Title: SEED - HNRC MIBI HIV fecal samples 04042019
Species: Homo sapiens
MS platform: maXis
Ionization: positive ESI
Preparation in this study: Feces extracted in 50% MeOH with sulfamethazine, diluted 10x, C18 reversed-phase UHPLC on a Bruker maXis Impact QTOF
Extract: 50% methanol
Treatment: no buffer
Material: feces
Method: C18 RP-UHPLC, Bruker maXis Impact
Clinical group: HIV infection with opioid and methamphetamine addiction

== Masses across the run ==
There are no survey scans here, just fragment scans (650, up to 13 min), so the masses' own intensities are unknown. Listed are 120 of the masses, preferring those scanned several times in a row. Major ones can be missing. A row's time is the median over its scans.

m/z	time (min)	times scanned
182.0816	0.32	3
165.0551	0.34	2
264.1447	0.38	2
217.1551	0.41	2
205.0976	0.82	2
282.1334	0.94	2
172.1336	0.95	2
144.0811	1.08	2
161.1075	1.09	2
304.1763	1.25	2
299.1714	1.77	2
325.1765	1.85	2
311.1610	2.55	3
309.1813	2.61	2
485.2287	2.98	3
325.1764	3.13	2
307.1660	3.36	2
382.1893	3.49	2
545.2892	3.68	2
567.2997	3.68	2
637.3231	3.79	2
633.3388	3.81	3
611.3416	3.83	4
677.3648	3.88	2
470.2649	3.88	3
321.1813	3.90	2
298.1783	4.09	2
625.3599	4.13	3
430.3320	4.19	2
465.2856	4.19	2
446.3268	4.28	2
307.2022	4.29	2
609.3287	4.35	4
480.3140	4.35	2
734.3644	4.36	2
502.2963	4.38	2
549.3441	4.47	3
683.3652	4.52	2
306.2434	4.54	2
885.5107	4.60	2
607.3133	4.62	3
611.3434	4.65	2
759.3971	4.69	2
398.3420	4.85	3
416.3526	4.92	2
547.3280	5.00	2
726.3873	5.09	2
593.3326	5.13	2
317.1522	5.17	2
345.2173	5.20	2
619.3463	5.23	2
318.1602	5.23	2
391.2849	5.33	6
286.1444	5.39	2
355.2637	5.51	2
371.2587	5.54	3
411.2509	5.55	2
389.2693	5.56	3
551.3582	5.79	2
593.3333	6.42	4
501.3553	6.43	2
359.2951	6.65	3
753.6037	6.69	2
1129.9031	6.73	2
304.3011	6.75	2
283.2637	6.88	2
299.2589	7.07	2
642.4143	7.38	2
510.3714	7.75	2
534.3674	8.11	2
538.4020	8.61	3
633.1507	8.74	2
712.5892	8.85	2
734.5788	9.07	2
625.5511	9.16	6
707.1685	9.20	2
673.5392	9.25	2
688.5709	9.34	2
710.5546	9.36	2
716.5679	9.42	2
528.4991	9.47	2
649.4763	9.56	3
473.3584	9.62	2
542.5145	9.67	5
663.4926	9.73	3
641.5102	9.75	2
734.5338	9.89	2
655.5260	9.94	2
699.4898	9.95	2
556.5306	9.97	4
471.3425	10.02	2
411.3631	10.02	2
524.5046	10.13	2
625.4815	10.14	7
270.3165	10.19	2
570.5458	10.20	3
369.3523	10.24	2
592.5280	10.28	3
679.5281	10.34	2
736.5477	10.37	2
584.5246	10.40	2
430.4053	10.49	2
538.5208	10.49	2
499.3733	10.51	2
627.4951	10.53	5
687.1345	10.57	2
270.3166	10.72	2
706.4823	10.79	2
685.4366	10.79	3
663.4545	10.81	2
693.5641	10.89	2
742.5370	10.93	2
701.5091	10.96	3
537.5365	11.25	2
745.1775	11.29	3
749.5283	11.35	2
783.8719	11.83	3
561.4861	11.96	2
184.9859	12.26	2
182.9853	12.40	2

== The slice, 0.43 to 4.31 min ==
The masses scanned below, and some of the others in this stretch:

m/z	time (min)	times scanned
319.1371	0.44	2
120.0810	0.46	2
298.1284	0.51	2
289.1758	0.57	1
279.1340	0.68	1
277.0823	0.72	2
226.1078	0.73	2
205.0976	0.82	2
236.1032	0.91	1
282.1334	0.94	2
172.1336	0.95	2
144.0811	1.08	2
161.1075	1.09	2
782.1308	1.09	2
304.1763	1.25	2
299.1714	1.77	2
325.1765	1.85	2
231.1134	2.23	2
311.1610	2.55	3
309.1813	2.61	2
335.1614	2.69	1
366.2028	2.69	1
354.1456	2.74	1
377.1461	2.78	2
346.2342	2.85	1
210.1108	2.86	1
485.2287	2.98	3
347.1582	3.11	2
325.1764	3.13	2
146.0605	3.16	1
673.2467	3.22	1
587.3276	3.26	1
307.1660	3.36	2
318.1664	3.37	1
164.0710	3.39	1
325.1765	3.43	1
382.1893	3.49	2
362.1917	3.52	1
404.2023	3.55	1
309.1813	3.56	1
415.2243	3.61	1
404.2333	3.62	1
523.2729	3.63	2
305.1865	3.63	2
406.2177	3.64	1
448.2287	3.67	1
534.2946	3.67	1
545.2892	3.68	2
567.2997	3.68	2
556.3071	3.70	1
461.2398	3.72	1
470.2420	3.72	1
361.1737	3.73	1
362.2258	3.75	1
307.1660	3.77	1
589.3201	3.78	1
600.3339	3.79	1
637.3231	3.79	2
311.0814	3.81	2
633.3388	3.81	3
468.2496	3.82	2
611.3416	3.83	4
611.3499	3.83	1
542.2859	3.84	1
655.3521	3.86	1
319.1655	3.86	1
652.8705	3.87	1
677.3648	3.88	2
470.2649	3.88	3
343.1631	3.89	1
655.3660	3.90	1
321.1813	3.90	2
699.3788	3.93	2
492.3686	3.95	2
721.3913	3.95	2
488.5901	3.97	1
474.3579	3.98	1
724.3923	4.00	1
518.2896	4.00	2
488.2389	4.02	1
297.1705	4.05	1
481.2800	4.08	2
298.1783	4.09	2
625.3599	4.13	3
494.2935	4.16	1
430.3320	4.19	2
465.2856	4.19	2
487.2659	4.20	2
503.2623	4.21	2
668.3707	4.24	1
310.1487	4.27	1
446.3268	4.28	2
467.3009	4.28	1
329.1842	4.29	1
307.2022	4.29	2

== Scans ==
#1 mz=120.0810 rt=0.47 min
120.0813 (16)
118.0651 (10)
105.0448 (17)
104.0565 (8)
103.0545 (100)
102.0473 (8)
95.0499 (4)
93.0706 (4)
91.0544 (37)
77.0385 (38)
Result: The ion is C8H10N+.

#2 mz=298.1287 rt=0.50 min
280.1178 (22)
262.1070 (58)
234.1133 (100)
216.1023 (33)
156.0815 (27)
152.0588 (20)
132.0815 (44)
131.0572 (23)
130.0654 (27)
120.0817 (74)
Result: Fragment formulas: 262.1070 C14H16NO4+, 234.1133 C13H16NO3+, 120.0817 C8H10N+. Ion C14H20NO6+, likely [M+H]+ of C14H19NO6; structure open. Class: Carboxylic acids and derivatives.
Possible structures for C14H19NO6 [M+H]+ (probability): O=C(O)C(Cc1ccccc1)NCC1(O)OCC(O)C1O 0.28; O=CC(NC(Cc1ccccc1)C(=O)O)C(O)C(O)CO (in silico) 0.05; O=C(O)C(Cc1ccccc1)N=CC(O)C(O)C(O)CO (in silico) 0.03; something else 0.64

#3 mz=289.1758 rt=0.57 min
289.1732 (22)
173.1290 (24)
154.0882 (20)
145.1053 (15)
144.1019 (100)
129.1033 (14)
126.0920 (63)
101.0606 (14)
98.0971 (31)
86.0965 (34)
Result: Peaks explained: 144.1019 C7H14NO2+, 126.0920 C7H12NO+. Ion C13H25N2O5+, likely [M+H]+ of C13H24N2O5; structure open. Class: Carboxylic acids and derivatives.

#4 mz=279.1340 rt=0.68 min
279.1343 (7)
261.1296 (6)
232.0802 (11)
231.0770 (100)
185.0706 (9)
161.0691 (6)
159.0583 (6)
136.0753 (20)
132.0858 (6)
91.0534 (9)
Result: Ion C14H19N2O4+, likely [M+H]+ of C14H18N2O4; structure open. A better scan would help confirm this.

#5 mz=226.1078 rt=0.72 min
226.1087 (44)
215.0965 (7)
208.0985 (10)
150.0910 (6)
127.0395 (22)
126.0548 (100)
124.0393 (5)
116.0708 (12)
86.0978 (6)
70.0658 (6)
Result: Peaks explained: 150.0910 C9H12NO+, 127.0395 C6H7O3+, 126.0548 C6H8NO2+, 124.0393 C6H6NO2+, 116.0708 C5H10NO2+, 70.0658 C4H8N+. Ion C11H16NO4+, likely [M+H]+ of C11H15NO4; structure open.
Possible structures for C11H15NO4 [M+H]+ (probability): 5-(3-hydroxy-2-methyl-4-oxo-1-pyridinyl)pentanoic acid, Cc1c(O)c(=O)ccn1CCCCC(=O)O 0.22; something else 0.78

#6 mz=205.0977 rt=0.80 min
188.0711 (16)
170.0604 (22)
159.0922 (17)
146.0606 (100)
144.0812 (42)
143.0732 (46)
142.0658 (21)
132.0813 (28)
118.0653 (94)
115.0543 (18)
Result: Fragment formulas: 146.0606 C9H8NO+, 118.0653 C8H8N+. [M+H]+ of Tryptophan (C11H12N2O2); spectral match. NC(Cc1c[nH]c2ccccc12)C(=O)O

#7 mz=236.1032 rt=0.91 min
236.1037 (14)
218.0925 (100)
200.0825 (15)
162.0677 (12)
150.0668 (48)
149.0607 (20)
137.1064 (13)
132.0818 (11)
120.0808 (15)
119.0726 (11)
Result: Ion C11H14N3O3+, likely [M+H]+ of C11H13N3O3; structure open.
Possible structures for C11H13N3O3 [M+H]+ (probability): O=C(O)CCCNc1nc2ccc(O)cc2[nH]1 (in silico) 0.18; something else 0.82

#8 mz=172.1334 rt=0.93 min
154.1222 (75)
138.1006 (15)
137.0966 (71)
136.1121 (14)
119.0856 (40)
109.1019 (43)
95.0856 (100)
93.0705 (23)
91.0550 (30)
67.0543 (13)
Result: The precursor loses H2O (water) to 154.1222. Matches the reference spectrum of gabapentin. Formula C9H17NO2, ion [M+H]+, structure NCC1(CC(=O)O)CCCCC1.

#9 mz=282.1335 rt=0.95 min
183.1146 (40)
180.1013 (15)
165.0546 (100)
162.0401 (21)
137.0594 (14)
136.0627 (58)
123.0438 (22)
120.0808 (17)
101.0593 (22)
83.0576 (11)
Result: Peaks explained: 165.0546 C9H9O3+, 123.0438 C7H7O2+. Ion C14H20NO5+, likely [M+H]+ of C14H19NO5; structure open.

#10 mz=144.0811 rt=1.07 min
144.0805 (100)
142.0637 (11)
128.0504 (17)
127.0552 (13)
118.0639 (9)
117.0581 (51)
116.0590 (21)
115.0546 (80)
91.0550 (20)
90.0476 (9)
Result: Assigned product ions: 128.0504 C9H6N+, 127.0552 C10H7+, 115.0546 C9H7+, 91.0550 C7H7+. The ion is C10H10N+. Class: Indoles and derivatives.

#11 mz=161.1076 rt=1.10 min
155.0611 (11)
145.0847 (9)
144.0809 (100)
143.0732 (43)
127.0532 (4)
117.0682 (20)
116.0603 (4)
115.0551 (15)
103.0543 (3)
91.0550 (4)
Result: [M+H]+ of C10H12N2, probably Tryptamine, NCCc1c[nH]c2ccccc12.
Possible structures for C10H12N2 [M+H]+ (probability): Tryptamine, NCCc1c[nH]c2ccccc12 0.83; something else 0.17

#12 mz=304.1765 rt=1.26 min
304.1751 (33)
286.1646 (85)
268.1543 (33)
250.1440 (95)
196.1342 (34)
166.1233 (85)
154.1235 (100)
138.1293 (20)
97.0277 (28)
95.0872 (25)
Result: Ion C14H26NO6+, likely [M+H]+ of C14H25NO6; structure open.
Possible structures for C14H25NO6 [M+H]+ (probability): O=C(O)CC1(CNCC2(O)OCC(O)C2O)CCCCC1 (in silico) 0.14; CC(C)CC1CC(=O)N(CC2(O)OCC(O)C(O)C2O)C1 0.03; something else 0.83

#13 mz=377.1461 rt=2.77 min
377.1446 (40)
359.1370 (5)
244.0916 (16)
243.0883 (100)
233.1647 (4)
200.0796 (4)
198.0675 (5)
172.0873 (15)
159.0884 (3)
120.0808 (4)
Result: Formula C17H20N4O6, ion [M+H]+. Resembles Riboflavin (Cc1cc2nc3c(=O)[nH]c(=O)nc-3n(CC(O)C(O)C(O)CO)c2cc1C) but not peak for peak; possibly an isomer.

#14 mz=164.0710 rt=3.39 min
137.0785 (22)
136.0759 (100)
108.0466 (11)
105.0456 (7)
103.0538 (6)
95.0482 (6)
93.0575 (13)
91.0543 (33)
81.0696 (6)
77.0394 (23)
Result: The ion is C9H10NO2+.

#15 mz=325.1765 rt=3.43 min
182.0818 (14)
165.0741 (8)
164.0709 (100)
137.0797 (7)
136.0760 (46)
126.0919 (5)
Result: The ion is C16H25N2O5+. This ion alone may not settle the call.

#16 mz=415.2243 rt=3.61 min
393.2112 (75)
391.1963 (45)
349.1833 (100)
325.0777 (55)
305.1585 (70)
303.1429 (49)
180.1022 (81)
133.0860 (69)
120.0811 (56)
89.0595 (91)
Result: Best ion formula, uncertain: C23H31N2O5+. A better scan would help confirm this. Much of the strong signal is not assigned to this ion.

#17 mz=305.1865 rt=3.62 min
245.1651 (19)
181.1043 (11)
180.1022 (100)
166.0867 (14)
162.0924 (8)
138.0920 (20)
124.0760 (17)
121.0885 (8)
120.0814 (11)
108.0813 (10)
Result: The ion is C17H25N2O3+.

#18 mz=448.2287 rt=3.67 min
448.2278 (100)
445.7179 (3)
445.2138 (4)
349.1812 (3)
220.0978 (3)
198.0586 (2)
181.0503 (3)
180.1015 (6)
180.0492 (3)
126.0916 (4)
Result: Low-mass fragments fit 126.0916 C7H12NO+.

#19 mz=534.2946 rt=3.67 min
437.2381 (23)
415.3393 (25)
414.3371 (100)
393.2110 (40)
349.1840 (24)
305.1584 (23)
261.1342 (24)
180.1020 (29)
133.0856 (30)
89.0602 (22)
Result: Low-mass fragments fit 89.0602 C4H9O2+.

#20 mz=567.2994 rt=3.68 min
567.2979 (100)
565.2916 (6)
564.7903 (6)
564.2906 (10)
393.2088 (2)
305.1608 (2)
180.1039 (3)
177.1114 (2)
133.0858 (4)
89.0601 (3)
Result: Low-mass fragments fit 133.0858 C6H13O3+, 89.0601 C4H9O2+.

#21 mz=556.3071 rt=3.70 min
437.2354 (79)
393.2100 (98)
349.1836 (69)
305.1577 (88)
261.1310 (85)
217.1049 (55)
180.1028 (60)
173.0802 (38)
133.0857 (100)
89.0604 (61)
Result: Low-mass fragments fit 89.0604 C4H9O2+.

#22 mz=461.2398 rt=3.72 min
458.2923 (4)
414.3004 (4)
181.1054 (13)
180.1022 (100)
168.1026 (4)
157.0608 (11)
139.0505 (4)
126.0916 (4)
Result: Candidate ion formulas, none certain: C23H33N4O6+ 0.30. Low-mass fragments fit 157.0608 C6H9N2O3+.

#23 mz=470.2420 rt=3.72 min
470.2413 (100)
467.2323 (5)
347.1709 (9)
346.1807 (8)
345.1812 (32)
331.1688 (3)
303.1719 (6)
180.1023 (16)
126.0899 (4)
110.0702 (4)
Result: Unknown.

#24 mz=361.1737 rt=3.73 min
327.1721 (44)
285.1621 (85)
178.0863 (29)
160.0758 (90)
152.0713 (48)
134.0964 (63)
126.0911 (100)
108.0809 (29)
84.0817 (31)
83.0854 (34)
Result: Low-mass fragments fit 152.0713 C8H10NO2+, 134.0964 C9H12N+, 108.0809 C7H10N+, 83.0854 C6H11+.

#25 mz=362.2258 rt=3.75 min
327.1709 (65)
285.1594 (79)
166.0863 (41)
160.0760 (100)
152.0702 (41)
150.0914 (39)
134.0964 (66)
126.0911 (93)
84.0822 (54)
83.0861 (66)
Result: Low-mass fragments fit 150.0914 C9H12NO+, 134.0964 C9H12N+, 83.0861 C6H11+.

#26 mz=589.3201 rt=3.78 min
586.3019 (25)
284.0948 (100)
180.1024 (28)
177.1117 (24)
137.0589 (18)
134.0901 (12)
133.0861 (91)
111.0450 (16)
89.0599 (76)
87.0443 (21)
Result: Low-mass fragments fit 133.0861 C6H13O3+, 89.0599 C4H9O2+, 87.0443 C4H7O2+.

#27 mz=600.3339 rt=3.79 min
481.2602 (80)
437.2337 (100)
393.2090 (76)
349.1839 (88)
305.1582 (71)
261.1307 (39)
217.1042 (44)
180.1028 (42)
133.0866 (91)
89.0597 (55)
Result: Low-mass fragments fit 133.0866 C6H13O3+, 89.0597 C4H9O2+.

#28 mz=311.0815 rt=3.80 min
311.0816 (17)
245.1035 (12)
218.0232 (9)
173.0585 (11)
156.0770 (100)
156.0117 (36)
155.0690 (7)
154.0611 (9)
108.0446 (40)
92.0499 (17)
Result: [M+H]+ of C12H14N4O4S, probably Sulfadimethoxine, COc1cc(NS(=O)(=O)c2ccc(N)cc2)nc(OC)n1.
Possible structures for C12H14N4O4S [M+H]+ (probability): Sulfadimethoxine, COc1cc(NS(=O)(=O)c2ccc(N)cc2)nc(OC)n1 0.79; sulphamoprine, COc1cc(OC)nc(NS(=O)(=O)c2ccc(N)cc2)n1 0.09; Sulfadoxine, COc1ncnc(NS(=O)(=O)c2ccc(N)cc2)c1OC 0.05; something else 0.07

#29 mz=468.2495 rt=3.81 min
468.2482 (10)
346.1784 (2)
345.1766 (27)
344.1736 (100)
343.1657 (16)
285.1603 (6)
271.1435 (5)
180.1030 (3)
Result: Best ion formula, uncertain: C26H34N3O5+. A better scan would help confirm this.

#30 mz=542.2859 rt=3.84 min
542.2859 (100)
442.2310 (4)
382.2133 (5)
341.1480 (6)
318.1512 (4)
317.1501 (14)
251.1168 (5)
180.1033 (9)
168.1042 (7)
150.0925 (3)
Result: Unknown.

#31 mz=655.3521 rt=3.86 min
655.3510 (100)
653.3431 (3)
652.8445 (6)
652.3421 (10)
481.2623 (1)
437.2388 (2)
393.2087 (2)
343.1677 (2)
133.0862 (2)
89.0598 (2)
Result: Low-mass fragments fit 133.0862 C6H13O3+, 89.0598 C4H9O2+.

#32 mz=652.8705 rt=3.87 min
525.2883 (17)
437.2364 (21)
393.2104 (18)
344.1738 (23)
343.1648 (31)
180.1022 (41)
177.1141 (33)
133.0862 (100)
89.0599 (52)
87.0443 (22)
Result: Low-mass fragments fit 133.0862 C6H13O3+, 89.0599 C4H9O2+, 87.0443 C4H7O2+.

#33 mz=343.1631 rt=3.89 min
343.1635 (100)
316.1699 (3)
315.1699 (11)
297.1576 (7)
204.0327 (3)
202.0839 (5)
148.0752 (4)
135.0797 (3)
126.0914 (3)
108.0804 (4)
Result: Best ion formula, uncertain: C17H24N2NaO4+. A better scan would help confirm this.

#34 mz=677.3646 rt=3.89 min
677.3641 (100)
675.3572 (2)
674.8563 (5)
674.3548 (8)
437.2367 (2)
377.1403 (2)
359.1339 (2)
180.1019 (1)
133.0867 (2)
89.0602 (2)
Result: Low-mass fragments fit 133.0867 C6H13O3+, 89.0602 C4H9O2+.

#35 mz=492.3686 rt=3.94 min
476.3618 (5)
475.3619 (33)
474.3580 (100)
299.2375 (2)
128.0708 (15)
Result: Ion C29H50NO5+, likely [M+H]+ of C29H49NO5; structure open.

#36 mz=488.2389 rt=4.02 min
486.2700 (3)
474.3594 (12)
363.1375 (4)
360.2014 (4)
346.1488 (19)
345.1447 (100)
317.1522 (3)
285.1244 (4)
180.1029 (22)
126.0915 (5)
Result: Peaks explained: 345.1447 C18H21N2O5+, 180.1029 C10H14NO2+, 126.0915 C7H12NO+. The ion is C25H34N3O7+.

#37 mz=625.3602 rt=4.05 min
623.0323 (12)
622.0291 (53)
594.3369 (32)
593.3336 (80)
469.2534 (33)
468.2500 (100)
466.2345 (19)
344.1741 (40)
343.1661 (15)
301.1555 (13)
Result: Ion C34H49N4O7+, likely [M+H]+ of C34H48N4O7; structure open.

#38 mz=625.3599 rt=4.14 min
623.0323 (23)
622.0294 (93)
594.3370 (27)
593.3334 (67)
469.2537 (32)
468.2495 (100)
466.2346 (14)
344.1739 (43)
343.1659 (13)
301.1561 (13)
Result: Assigned product ions: 593.3334 C33H45N4O6+, 468.2495 C26H34N3O5+, 466.2346 C26H32N3O5+, 343.1659 C19H23N2O4+, 301.1561 C17H21N2O3+. Ion C34H49N4O7+, likely [M+H]+ of C34H48N4O7; structure open.

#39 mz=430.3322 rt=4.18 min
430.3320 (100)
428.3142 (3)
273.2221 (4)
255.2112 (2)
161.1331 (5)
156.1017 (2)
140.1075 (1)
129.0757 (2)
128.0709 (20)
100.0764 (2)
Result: Fragments: 273.2221 C19H29O+, 161.1331 C12H17+, 128.0709 C6H10NO2+. The ion is C27H44NO3+.

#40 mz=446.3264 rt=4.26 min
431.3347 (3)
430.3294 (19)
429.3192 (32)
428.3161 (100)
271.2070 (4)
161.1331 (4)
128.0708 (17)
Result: Fragment formulas: 428.3161 C27H42NO3+, 271.2070 C19H27O+, 128.0708 C6H10NO2+. The ion is C27H44NO4+.

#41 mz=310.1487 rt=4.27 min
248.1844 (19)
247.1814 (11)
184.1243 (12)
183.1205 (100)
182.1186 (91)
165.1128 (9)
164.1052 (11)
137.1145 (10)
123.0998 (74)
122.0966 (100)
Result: Low-mass fragments fit 165.1128 C7H17O4+, 122.0966 C8H12N+.

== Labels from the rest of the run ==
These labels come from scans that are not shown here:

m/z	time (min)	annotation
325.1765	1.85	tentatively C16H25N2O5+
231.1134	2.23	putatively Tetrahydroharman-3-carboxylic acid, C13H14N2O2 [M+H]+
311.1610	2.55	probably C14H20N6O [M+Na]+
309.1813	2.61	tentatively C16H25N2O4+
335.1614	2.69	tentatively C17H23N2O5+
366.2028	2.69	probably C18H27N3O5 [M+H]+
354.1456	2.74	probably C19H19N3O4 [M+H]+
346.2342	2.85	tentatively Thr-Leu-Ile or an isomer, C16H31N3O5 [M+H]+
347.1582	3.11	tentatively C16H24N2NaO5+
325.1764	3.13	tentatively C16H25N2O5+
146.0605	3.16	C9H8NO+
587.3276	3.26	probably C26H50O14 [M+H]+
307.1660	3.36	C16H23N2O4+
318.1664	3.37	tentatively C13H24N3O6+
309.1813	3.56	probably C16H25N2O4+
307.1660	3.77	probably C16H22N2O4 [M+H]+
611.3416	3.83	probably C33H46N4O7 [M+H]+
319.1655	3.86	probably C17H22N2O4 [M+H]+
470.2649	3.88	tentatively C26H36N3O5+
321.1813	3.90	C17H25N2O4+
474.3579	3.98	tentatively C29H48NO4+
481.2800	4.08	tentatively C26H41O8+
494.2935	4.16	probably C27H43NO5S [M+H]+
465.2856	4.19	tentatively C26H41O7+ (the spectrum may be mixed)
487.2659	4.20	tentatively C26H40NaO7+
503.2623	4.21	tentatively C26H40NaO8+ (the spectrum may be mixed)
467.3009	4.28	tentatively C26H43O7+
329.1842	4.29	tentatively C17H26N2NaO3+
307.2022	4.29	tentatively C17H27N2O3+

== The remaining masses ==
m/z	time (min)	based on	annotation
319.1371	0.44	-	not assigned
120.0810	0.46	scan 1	C8H10N+
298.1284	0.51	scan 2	probably C14H19NO6 [M+H]+
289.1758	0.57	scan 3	probably C13H24N2O5 [M+H]+
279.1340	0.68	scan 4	probably C14H18N2O4 [M+H]+
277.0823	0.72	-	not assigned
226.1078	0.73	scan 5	probably C11H15NO4 [M+H]+
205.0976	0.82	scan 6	putatively Tryptophan, C11H12N2O2 [M+H]+
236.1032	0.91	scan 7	probably C11H13N3O3 [M+H]+
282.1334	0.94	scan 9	probably C14H19NO5 [M+H]+
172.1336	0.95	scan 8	putatively gabapentin, C9H17NO2 [M+H]+
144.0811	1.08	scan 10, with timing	probably [M+H-NH3]+ of the molecule that gives 161.1075 (likely Tryptamine)
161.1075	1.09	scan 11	likely Tryptamine, C10H12N2 [M+H]+
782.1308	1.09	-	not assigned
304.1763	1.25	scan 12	probably C14H25NO6 [M+H]+
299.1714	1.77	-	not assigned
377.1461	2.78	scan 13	tentatively Riboflavin or an isomer, C17H20N4O6 [M+H]+
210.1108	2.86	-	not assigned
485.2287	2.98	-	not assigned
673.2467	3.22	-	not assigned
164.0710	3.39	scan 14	C9H10NO2+
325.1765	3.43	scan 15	probably C16H25N2O5+
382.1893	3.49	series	likely an ethoxylated polymer, one of a series 44.026 Da apart in neutral mass
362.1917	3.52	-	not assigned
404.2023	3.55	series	likely an ethoxylated polymer, one of a series 44.026 Da apart in neutral mass
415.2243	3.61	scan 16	tentatively C23H31N2O5+ (the spectrum may be mixed)
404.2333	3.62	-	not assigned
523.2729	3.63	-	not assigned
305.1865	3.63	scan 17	C17H25N2O3+
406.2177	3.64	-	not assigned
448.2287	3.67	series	likely an ethoxylated polymer, one of a series 44.026 Da apart in neutral mass
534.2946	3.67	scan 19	not assigned
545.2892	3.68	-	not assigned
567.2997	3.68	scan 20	not assigned
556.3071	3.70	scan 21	not assigned
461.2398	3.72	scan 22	not assigned
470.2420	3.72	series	likely an ethoxylated polymer, one of a series 44.026 Da apart in neutral mass
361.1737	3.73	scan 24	not assigned
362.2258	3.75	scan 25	not assigned
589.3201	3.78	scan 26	not assigned
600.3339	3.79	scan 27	not assigned
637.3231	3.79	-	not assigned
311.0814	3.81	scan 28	likely Sulfadimethoxine, C12H14N4O4S [M+H]+, often an added standard
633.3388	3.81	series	likely an ethoxylated polymer, one of a series 44.026 Da apart in neutral mass
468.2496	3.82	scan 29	tentatively C26H34N3O5+
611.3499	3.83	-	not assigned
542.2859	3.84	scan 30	not assigned
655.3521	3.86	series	likely an ethoxylated polymer, one of a series 44.026 Da apart in neutral mass
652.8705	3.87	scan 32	not assigned
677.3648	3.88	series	likely an ethoxylated polymer, one of a series 44.026 Da apart in neutral mass
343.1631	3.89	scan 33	tentatively C17H24N2NaO4+
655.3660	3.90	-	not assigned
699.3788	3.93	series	likely an ethoxylated polymer, one of a series 44.026 Da apart in neutral mass
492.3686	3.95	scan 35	probably C29H49NO5 [M+H]+
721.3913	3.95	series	likely an ethoxylated polymer, one of a series 44.026 Da apart in neutral mass
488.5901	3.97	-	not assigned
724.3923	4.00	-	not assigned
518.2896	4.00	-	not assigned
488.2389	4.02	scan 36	C25H34N3O7+
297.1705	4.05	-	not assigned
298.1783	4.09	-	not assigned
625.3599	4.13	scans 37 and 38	probably C34H48N4O7 [M+H]+
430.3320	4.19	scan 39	C27H44NO3+
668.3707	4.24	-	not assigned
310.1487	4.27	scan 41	not assigned
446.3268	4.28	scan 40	C27H44NO4+

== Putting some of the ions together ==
- At 1.09 min, 2 masses probably come from one molecule, likely Tryptamine (C10H12N2): 161.1075 [M+H]+ and 144.0811 [M+H-NH3]+.